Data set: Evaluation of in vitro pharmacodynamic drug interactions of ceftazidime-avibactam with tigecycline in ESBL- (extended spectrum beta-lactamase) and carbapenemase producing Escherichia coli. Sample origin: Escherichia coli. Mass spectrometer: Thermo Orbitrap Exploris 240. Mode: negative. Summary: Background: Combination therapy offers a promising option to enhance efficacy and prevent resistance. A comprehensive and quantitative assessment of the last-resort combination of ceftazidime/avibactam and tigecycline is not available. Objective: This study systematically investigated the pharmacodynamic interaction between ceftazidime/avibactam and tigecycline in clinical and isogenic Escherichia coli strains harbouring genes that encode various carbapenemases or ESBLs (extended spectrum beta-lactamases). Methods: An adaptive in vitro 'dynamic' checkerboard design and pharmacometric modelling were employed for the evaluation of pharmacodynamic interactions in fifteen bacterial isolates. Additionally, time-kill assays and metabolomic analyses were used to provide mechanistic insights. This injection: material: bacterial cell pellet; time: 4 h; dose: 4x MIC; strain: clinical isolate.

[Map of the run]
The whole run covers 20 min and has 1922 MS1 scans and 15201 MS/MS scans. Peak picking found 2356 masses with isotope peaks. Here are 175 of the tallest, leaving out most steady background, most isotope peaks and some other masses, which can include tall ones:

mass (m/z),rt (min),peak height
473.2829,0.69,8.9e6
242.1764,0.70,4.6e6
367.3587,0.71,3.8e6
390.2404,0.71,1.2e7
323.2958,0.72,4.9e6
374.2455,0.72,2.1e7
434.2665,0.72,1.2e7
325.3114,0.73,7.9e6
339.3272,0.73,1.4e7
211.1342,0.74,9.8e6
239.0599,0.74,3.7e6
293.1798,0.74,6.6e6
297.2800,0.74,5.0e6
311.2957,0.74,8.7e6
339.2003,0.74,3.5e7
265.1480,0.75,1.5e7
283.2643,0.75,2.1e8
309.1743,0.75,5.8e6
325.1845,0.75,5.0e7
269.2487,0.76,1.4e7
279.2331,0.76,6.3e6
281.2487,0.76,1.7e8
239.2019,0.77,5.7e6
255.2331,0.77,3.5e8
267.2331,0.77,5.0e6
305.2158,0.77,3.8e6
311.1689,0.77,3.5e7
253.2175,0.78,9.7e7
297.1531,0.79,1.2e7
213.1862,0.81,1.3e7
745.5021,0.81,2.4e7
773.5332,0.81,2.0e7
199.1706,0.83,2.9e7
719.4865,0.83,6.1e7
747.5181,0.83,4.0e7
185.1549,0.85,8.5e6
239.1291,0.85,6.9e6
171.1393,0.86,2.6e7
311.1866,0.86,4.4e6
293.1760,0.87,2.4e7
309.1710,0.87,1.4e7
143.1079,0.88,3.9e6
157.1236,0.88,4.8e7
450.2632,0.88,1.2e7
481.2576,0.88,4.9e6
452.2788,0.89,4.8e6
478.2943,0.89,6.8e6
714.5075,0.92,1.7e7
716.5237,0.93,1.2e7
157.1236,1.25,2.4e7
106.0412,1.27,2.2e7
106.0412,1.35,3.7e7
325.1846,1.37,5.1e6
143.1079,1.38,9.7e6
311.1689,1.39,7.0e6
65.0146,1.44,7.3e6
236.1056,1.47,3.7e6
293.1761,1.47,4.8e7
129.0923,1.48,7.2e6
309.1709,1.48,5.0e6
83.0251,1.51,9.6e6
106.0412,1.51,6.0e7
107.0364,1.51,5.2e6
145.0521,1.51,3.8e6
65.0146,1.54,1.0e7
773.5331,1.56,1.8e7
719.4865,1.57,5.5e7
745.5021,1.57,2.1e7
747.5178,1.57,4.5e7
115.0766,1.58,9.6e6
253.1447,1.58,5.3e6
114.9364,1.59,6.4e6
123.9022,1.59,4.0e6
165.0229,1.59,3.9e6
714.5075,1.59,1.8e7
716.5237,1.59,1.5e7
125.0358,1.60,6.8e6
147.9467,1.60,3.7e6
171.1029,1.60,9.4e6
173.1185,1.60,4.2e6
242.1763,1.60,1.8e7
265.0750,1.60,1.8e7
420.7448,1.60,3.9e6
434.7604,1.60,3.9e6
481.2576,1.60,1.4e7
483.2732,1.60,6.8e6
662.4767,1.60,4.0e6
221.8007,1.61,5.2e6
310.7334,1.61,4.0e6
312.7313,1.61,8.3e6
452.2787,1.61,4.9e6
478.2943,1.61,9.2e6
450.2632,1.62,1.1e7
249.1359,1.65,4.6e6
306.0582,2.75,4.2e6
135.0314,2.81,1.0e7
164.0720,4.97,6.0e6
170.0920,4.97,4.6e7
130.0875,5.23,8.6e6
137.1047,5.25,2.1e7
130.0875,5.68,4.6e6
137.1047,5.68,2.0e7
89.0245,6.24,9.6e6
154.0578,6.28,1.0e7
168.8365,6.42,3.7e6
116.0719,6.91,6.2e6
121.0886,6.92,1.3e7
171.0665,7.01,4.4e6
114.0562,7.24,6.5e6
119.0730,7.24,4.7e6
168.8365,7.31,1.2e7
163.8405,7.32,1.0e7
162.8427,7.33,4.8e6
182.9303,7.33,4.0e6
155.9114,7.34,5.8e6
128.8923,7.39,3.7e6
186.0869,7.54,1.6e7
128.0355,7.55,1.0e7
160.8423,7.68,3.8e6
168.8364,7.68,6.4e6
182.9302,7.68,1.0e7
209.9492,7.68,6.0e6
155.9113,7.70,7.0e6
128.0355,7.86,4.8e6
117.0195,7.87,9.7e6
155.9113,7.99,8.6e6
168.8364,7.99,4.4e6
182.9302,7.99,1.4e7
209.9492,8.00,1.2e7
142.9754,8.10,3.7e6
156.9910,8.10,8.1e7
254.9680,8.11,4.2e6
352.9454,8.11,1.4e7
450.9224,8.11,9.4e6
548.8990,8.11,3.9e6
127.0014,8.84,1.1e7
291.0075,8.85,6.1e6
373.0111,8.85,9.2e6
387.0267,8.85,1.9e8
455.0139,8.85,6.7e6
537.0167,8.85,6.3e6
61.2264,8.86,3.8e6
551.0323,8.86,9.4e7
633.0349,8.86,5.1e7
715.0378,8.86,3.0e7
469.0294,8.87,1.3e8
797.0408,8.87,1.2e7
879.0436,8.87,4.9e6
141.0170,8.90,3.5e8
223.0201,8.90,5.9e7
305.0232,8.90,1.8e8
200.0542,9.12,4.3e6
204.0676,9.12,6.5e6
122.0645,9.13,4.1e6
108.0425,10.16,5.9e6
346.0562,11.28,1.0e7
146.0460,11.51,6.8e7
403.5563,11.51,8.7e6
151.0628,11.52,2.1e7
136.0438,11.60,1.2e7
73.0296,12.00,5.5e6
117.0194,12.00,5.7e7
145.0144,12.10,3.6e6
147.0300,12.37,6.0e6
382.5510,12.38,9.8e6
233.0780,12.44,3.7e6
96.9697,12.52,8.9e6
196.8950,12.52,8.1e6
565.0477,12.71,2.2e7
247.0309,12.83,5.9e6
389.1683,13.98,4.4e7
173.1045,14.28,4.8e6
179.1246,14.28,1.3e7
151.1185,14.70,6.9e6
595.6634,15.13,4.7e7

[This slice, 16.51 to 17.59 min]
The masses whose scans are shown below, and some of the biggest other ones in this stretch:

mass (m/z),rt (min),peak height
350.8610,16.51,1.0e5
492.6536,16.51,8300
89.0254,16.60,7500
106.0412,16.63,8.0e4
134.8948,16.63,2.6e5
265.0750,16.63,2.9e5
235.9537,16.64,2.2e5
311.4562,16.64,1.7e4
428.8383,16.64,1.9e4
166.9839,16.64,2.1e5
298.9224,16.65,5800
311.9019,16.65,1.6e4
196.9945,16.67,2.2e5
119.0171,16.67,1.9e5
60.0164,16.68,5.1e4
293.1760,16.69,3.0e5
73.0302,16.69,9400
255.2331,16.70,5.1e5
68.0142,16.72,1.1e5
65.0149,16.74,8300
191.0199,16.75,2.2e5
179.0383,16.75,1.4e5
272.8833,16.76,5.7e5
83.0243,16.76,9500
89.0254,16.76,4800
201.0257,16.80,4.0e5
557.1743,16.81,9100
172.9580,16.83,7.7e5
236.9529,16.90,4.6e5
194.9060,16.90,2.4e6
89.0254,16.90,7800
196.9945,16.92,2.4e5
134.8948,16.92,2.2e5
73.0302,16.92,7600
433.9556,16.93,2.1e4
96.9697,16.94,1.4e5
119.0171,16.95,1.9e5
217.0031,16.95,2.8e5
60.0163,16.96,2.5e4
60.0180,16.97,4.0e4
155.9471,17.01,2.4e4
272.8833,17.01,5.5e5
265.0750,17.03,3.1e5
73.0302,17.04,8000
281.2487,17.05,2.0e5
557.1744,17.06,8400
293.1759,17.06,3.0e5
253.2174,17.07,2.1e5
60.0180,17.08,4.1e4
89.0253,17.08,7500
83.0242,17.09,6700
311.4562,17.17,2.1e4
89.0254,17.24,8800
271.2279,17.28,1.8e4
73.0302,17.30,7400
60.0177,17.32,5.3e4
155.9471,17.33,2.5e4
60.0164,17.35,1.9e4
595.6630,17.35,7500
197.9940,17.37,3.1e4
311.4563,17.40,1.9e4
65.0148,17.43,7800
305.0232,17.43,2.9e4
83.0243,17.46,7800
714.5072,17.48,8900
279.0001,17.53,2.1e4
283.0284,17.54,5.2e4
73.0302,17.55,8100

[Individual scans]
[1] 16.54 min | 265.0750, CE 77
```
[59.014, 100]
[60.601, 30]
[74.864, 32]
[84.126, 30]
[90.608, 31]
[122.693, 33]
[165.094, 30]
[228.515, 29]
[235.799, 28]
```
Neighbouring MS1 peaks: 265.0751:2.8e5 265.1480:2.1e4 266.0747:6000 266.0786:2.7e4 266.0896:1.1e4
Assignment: The ion is C10H17O6S-. A better scan would help confirm this. Much of the strong signal is not assigned to this ion.

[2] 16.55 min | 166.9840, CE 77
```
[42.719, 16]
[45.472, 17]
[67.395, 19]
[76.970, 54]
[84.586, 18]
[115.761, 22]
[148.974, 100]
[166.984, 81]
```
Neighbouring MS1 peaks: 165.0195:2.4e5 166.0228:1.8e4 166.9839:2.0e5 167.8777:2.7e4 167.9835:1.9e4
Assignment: Likely inorganic or metal-containing ion. Confidence 0.80.

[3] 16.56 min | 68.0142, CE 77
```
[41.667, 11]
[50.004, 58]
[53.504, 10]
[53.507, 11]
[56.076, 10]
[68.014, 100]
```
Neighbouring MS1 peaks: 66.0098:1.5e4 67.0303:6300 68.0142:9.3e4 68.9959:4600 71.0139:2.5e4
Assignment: Likely formula C3H3NO ([M-H]-, ion C3H2NO-). Confidence 0.92.
Annotated peaks: 68.014: C3H2NO- (precursor) | 50.004: C3N-

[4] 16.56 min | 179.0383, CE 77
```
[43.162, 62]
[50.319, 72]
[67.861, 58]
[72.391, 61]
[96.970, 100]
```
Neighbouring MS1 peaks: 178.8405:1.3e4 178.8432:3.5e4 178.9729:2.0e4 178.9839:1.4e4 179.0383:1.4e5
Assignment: Best ion formula, uncertain: C6H11O4S-. A better scan would help confirm this. Much of the strong signal is not assigned to this ion.

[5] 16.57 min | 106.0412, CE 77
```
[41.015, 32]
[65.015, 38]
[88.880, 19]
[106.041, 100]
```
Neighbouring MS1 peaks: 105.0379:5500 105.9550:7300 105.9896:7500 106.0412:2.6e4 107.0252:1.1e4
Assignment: Likely formula C5H5N3 ([M-H]-, ion C5H4N3-). Confidence 0.90.
Annotated peaks: 106.041: C5H4N3- (precursor) | 65.015: C3HN2-

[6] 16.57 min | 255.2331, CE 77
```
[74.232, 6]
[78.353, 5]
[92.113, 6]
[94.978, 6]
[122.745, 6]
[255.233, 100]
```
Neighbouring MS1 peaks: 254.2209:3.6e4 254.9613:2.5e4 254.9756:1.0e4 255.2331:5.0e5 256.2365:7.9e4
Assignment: The ion is C16H31O2-. A better scan would help confirm this.

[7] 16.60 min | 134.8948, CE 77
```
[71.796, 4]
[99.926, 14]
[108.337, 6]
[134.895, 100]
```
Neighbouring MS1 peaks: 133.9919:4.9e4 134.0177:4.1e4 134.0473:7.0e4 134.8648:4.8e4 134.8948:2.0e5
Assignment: Likely inorganic or metal-containing ion. A better scan would help confirm this. Confidence 0.78.

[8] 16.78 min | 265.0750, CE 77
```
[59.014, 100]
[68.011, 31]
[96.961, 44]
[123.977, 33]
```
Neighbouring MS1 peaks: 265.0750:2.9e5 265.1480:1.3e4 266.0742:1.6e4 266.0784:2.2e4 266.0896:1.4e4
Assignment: The ion is C10H17O6S-. A better scan would help confirm this. Confidence 0.91.
Annotated peaks: 96.961: HO4S- | 59.014: C2H3O2-

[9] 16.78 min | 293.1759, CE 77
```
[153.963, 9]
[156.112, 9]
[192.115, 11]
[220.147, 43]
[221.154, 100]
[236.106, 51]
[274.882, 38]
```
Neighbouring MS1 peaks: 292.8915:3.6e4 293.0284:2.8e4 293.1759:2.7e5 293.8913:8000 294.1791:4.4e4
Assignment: Tentative formulas, best first: C17H25O4- 0.84. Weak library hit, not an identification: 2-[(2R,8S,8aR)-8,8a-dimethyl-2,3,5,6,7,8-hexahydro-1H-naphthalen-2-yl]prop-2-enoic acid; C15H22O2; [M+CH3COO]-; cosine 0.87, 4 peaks.

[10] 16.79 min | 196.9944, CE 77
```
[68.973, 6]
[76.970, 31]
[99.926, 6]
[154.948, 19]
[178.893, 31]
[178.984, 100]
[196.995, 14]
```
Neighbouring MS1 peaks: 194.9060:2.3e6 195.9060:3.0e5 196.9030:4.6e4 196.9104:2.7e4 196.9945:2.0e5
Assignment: Likely inorganic or metal-containing ion. Confidence 0.80.

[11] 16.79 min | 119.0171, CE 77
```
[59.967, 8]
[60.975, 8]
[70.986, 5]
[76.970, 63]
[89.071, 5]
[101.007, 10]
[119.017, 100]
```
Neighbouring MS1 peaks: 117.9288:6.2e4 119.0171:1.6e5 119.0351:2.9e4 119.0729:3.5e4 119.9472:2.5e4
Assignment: Best ion formula, uncertain: C4H7O2S-. Confidence 0.51. Class: Sulfonyls.
Annotated peaks: 119.017: C4H7O2S- (precursor) | 101.007: C4H5OS- | 76.970: CHO2S- | 60.975: CHOS-

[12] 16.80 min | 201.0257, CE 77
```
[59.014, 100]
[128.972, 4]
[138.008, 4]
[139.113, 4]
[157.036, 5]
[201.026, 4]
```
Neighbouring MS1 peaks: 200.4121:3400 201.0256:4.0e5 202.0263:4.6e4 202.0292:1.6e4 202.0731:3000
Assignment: Tentative formulas, best first: C5H13O4S2- 0.10. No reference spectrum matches.

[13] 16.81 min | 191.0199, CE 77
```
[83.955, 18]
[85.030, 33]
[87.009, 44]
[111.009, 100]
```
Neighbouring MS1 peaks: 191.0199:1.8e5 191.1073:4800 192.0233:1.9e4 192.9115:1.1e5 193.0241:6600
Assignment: Likely Citric acid, O=C(O)CC(O)(CC(=O)O)C(=O)O or a close isomer (C6H8O7, [M-H]-). Confidence 0.72. Class: Carboxylic acids and derivatives.
Annotated peaks: 111.009: C5H3O3- | 87.009: C3H3O3- | 85.030: C4H5O2-
Possible structures for C6H8O7 [M-H]- (probability): Citric acid, O=C(O)CC(O)(CC(=O)O)C(=O)O (0.45) | not listed (0.55)

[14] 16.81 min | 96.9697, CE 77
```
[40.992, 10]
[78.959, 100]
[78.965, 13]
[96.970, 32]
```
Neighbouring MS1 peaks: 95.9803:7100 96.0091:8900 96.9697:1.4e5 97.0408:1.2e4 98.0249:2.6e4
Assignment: Best ion formula, uncertain: CH2ClO3-. A better scan would help confirm this. Confidence 0.88.
Annotated peaks: 96.970: CH2ClO3- (precursor) | 78.959: CClO2-
Possible structures for CH3ClO3 [M-H]- (probability): chloromethanetriol, OC(O)(O)Cl (0.21) | not listed (0.79)

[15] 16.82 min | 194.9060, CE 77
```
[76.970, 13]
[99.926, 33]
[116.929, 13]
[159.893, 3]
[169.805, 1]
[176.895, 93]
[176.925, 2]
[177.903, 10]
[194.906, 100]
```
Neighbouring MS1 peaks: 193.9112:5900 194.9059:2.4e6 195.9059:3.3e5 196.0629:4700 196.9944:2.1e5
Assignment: Likely inorganic or metal-containing ion. Confidence 0.80.

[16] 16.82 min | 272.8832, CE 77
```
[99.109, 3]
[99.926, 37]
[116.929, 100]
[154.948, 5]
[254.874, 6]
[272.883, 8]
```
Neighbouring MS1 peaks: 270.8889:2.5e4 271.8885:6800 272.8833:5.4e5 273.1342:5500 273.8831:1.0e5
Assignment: Likely inorganic or metal-containing ion. A better scan would help confirm this. Confidence 0.78.

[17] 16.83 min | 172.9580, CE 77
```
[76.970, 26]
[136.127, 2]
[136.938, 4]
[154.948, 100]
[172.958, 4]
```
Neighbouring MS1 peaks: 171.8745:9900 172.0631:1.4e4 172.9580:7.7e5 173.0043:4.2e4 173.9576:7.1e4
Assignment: Best ion formula, uncertain: C2H5O5S2-. This ion alone may not settle the call. Confidence 0.69.
Annotated peaks: 172.958: C2H5O5S2- (precursor) | 154.948: C2H3O4S2- | 76.970: CHO2S-

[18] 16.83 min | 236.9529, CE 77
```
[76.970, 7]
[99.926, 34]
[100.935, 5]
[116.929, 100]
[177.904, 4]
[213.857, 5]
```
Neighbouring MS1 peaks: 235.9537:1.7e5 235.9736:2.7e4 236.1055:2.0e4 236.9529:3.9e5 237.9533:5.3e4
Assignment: Likely inorganic or metal-containing ion. A better scan would help confirm this. Confidence 0.78.

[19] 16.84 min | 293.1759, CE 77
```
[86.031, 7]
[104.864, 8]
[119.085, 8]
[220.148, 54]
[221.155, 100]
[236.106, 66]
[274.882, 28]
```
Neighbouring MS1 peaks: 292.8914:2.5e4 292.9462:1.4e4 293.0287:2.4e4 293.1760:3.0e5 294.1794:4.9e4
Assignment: Tentative formulas, best first: C17H25O4- 0.86. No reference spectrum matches.

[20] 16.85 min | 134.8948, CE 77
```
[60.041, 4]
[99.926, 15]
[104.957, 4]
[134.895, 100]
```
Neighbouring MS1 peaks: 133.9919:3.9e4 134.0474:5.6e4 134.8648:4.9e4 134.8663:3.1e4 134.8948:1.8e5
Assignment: Likely inorganic or metal-containing ion. A better scan would help confirm this. Confidence 0.78.

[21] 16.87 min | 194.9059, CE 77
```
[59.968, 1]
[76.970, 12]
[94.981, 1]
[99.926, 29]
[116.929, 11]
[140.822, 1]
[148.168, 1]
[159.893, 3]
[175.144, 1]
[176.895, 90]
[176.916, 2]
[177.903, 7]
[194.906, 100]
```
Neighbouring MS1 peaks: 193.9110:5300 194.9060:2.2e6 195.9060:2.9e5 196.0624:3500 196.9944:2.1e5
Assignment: Likely inorganic or metal-containing ion. Confidence 0.80.

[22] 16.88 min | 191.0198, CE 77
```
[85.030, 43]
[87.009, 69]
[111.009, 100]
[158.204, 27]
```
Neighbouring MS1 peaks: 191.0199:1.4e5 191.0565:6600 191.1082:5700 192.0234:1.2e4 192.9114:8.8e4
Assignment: Likely Citric acid, O=C(O)CC(O)(CC(=O)O)C(=O)O or a close isomer (C6H8O7, [M-H]-). Confidence 0.72. Class: Carboxylic acids and derivatives.
Annotated peaks: 111.009: C5H3O3- | 87.009: C3H3O3- | 85.030: C4H5O2-
Possible structures for C6H8O7 [M-H]- (probability): Citric acid, O=C(O)CC(O)(CC(=O)O)C(=O)O (0.45) | not listed (0.55)

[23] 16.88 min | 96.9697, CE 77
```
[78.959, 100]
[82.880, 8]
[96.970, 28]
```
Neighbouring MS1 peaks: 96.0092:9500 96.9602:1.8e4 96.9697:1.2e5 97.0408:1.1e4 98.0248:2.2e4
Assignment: Best ion formula, uncertain: CH2ClO3-. A better scan would help confirm this. Confidence 0.88.
Annotated peaks: 96.970: CH2ClO3- (precursor) | 78.959: CClO2-
Possible structures for CH3ClO3 [M-H]- (probability): chloromethanetriol, OC(O)(O)Cl (0.21) | not listed (0.79)

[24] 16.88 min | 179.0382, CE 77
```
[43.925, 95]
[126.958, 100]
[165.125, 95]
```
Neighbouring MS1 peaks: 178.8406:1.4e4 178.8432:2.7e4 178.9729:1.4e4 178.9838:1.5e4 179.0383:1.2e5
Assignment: Best ion formula, uncertain: C6H11O4S-. A better scan would help confirm this. Much of the strong signal is not assigned to this ion.

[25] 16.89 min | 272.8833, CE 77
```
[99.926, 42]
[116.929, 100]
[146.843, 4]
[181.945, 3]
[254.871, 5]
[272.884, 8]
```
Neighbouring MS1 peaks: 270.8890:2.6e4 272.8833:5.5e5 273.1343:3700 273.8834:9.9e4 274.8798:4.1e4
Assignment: Likely inorganic or metal-containing ion. A better scan would help confirm this. Confidence 0.78.

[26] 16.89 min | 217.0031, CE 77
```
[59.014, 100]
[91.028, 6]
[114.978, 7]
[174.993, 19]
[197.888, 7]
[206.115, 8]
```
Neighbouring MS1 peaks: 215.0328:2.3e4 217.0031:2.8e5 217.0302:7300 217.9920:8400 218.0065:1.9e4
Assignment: Precursor loses C2H2O to 174.993. Tentative formulas, best first: C4H11O6P2- 0.14. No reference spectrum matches.

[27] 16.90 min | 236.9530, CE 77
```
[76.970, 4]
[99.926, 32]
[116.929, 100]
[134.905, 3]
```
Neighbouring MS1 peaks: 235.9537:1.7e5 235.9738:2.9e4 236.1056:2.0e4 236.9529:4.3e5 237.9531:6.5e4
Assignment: Likely inorganic or metal-containing ion. A better scan would help confirm this. Confidence 0.78.

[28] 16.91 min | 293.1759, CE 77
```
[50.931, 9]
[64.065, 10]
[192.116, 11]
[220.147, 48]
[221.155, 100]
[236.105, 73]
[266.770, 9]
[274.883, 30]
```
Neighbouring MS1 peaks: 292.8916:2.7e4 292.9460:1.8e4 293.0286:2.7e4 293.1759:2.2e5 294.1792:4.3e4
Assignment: Tentative formulas, best first: C17H25O4- 0.89. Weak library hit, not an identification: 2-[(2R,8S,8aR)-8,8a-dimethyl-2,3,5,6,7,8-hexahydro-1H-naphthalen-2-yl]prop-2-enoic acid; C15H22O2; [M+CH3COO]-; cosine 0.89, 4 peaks.

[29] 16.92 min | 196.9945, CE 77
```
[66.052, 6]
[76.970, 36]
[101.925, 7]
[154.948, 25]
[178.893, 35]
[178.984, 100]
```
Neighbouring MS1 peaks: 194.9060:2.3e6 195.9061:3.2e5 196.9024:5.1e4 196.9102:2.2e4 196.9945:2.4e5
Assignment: Likely inorganic or metal-containing ion. Confidence 0.80.

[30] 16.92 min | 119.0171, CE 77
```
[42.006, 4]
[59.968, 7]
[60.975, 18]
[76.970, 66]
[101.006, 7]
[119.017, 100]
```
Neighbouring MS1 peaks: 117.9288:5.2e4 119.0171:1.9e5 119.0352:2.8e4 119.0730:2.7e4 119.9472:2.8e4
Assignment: Best ion formula, uncertain: C4H7O2S-. Confidence 0.51. Class: Sulfonyls.
Annotated peaks: 119.017: C4H7O2S- (precursor) | 101.006: C4H5OS- | 76.970: CHO2S- | 60.975: CHOS-

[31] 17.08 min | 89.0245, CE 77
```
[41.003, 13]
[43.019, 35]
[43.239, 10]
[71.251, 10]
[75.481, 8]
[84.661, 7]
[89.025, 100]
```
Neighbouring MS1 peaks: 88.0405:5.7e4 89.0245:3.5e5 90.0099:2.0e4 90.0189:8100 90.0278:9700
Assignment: The ion is C3H5O3-. Confidence 1.00.
Annotated peaks: 89.025: C3H5O3- (precursor) | 43.019: C2H3O- | 41.003: C2HO-

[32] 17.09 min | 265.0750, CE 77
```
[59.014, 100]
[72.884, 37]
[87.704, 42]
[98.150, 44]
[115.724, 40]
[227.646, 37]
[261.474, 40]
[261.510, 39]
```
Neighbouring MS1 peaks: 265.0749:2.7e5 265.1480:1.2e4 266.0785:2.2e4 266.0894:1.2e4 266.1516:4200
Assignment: The ion is C10H17O6S-. A better scan would help confirm this. Much of the strong signal is not assigned to this ion.

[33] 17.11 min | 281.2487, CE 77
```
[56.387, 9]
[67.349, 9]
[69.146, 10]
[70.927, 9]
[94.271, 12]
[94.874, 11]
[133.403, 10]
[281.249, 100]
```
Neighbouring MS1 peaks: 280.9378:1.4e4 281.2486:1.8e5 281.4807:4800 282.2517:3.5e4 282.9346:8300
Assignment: The ion is C18H33O2-. A better scan would help confirm this.

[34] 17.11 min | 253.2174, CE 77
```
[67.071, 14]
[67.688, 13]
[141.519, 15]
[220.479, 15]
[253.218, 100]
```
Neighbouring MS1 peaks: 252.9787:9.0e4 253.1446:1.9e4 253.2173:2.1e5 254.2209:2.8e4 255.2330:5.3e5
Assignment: The ion is C16H29O2-. A better scan would help confirm this.

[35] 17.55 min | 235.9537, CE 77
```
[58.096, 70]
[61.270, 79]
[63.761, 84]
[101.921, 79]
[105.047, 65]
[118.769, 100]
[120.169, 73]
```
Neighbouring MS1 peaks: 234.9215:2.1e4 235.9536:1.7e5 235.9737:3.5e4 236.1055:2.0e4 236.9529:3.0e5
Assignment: Likely inorganic or metal-containing ion. A better scan would help confirm this. Confidence 0.78.

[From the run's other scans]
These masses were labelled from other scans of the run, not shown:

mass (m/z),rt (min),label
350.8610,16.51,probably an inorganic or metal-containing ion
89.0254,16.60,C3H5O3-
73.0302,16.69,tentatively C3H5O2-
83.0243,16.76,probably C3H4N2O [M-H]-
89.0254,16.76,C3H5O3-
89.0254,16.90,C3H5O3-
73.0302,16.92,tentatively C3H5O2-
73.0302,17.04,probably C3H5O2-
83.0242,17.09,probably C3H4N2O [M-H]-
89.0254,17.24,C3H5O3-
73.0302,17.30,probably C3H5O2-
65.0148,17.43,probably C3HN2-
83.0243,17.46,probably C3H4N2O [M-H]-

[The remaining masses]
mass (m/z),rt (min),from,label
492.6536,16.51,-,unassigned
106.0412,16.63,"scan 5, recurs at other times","probably C5H5N3 [M-H]- (perhaps background, or a peak's tail)"
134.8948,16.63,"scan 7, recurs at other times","probably an inorganic or metal-containing ion (perhaps background, or a peak's tail)"
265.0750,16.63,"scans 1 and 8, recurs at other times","probably C10H17O6S- (the spectrum may be mixed) (perhaps background, or a peak's tail)"
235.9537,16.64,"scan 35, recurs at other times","probably an inorganic or metal-containing ion (perhaps background, or a peak's tail)"
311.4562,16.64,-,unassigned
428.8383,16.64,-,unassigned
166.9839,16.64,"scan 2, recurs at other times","probably an inorganic or metal-containing ion (perhaps background, or a peak's tail)"
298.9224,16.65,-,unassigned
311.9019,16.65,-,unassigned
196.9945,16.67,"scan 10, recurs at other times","probably an inorganic or metal-containing ion (perhaps background, or a peak's tail)"
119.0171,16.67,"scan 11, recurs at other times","tentatively C4H7O2S- (perhaps background, or a peak's tail)"
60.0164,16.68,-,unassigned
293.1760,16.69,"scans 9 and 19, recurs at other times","unassigned (perhaps background, or a peak's tail)"
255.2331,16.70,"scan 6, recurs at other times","probably C16H31O2- (perhaps background, or a peak's tail)"
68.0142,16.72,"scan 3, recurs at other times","probably C3H3NO [M-H]- (perhaps background, or a peak's tail)"
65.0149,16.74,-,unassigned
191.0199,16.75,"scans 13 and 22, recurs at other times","likely Citric acid or an isomer, C6H8O7 [M-H]- (perhaps background, or a peak's tail)"
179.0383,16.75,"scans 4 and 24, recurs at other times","tentatively C6H11O4S- (the spectrum may be mixed) (perhaps background, or a peak's tail)"
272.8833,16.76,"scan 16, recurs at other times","probably an inorganic or metal-containing ion (perhaps background, or a peak's tail)"
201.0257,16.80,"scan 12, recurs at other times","unassigned (perhaps background, or a peak's tail)"
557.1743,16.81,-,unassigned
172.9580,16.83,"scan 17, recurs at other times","tentatively C2H5O5S2- (perhaps background, or a peak's tail)"
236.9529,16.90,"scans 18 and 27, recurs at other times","probably an inorganic or metal-containing ion (perhaps background, or a peak's tail)"
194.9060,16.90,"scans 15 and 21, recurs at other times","probably an inorganic or metal-containing ion (perhaps background, or a peak's tail)"
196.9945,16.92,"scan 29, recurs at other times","probably an inorganic or metal-containing ion (perhaps background, or a peak's tail)"
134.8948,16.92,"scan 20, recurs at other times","probably an inorganic or metal-containing ion (perhaps background, or a peak's tail)"
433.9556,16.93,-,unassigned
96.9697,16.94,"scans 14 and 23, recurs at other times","tentatively CH2ClO3- (perhaps background, or a peak's tail)"
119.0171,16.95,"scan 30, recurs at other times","tentatively C4H7O2S- (perhaps background, or a peak's tail)"
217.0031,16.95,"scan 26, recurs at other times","unassigned (perhaps background, or a peak's tail)"
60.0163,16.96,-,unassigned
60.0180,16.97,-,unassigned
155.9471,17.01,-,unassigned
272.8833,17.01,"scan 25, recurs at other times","probably an inorganic or metal-containing ion (perhaps background, or a peak's tail)"
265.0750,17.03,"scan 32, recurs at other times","probably C10H17O6S- (the spectrum may be mixed) (perhaps background, or a peak's tail)"
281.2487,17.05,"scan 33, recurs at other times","probably C18H33O2- (perhaps background, or a peak's tail)"
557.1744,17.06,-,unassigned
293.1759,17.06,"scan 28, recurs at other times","unassigned (perhaps background, or a peak's tail)"
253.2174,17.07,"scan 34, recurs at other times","probably C16H29O2- (perhaps background, or a peak's tail)"
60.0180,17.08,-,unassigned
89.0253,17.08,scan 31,C3H5O3-
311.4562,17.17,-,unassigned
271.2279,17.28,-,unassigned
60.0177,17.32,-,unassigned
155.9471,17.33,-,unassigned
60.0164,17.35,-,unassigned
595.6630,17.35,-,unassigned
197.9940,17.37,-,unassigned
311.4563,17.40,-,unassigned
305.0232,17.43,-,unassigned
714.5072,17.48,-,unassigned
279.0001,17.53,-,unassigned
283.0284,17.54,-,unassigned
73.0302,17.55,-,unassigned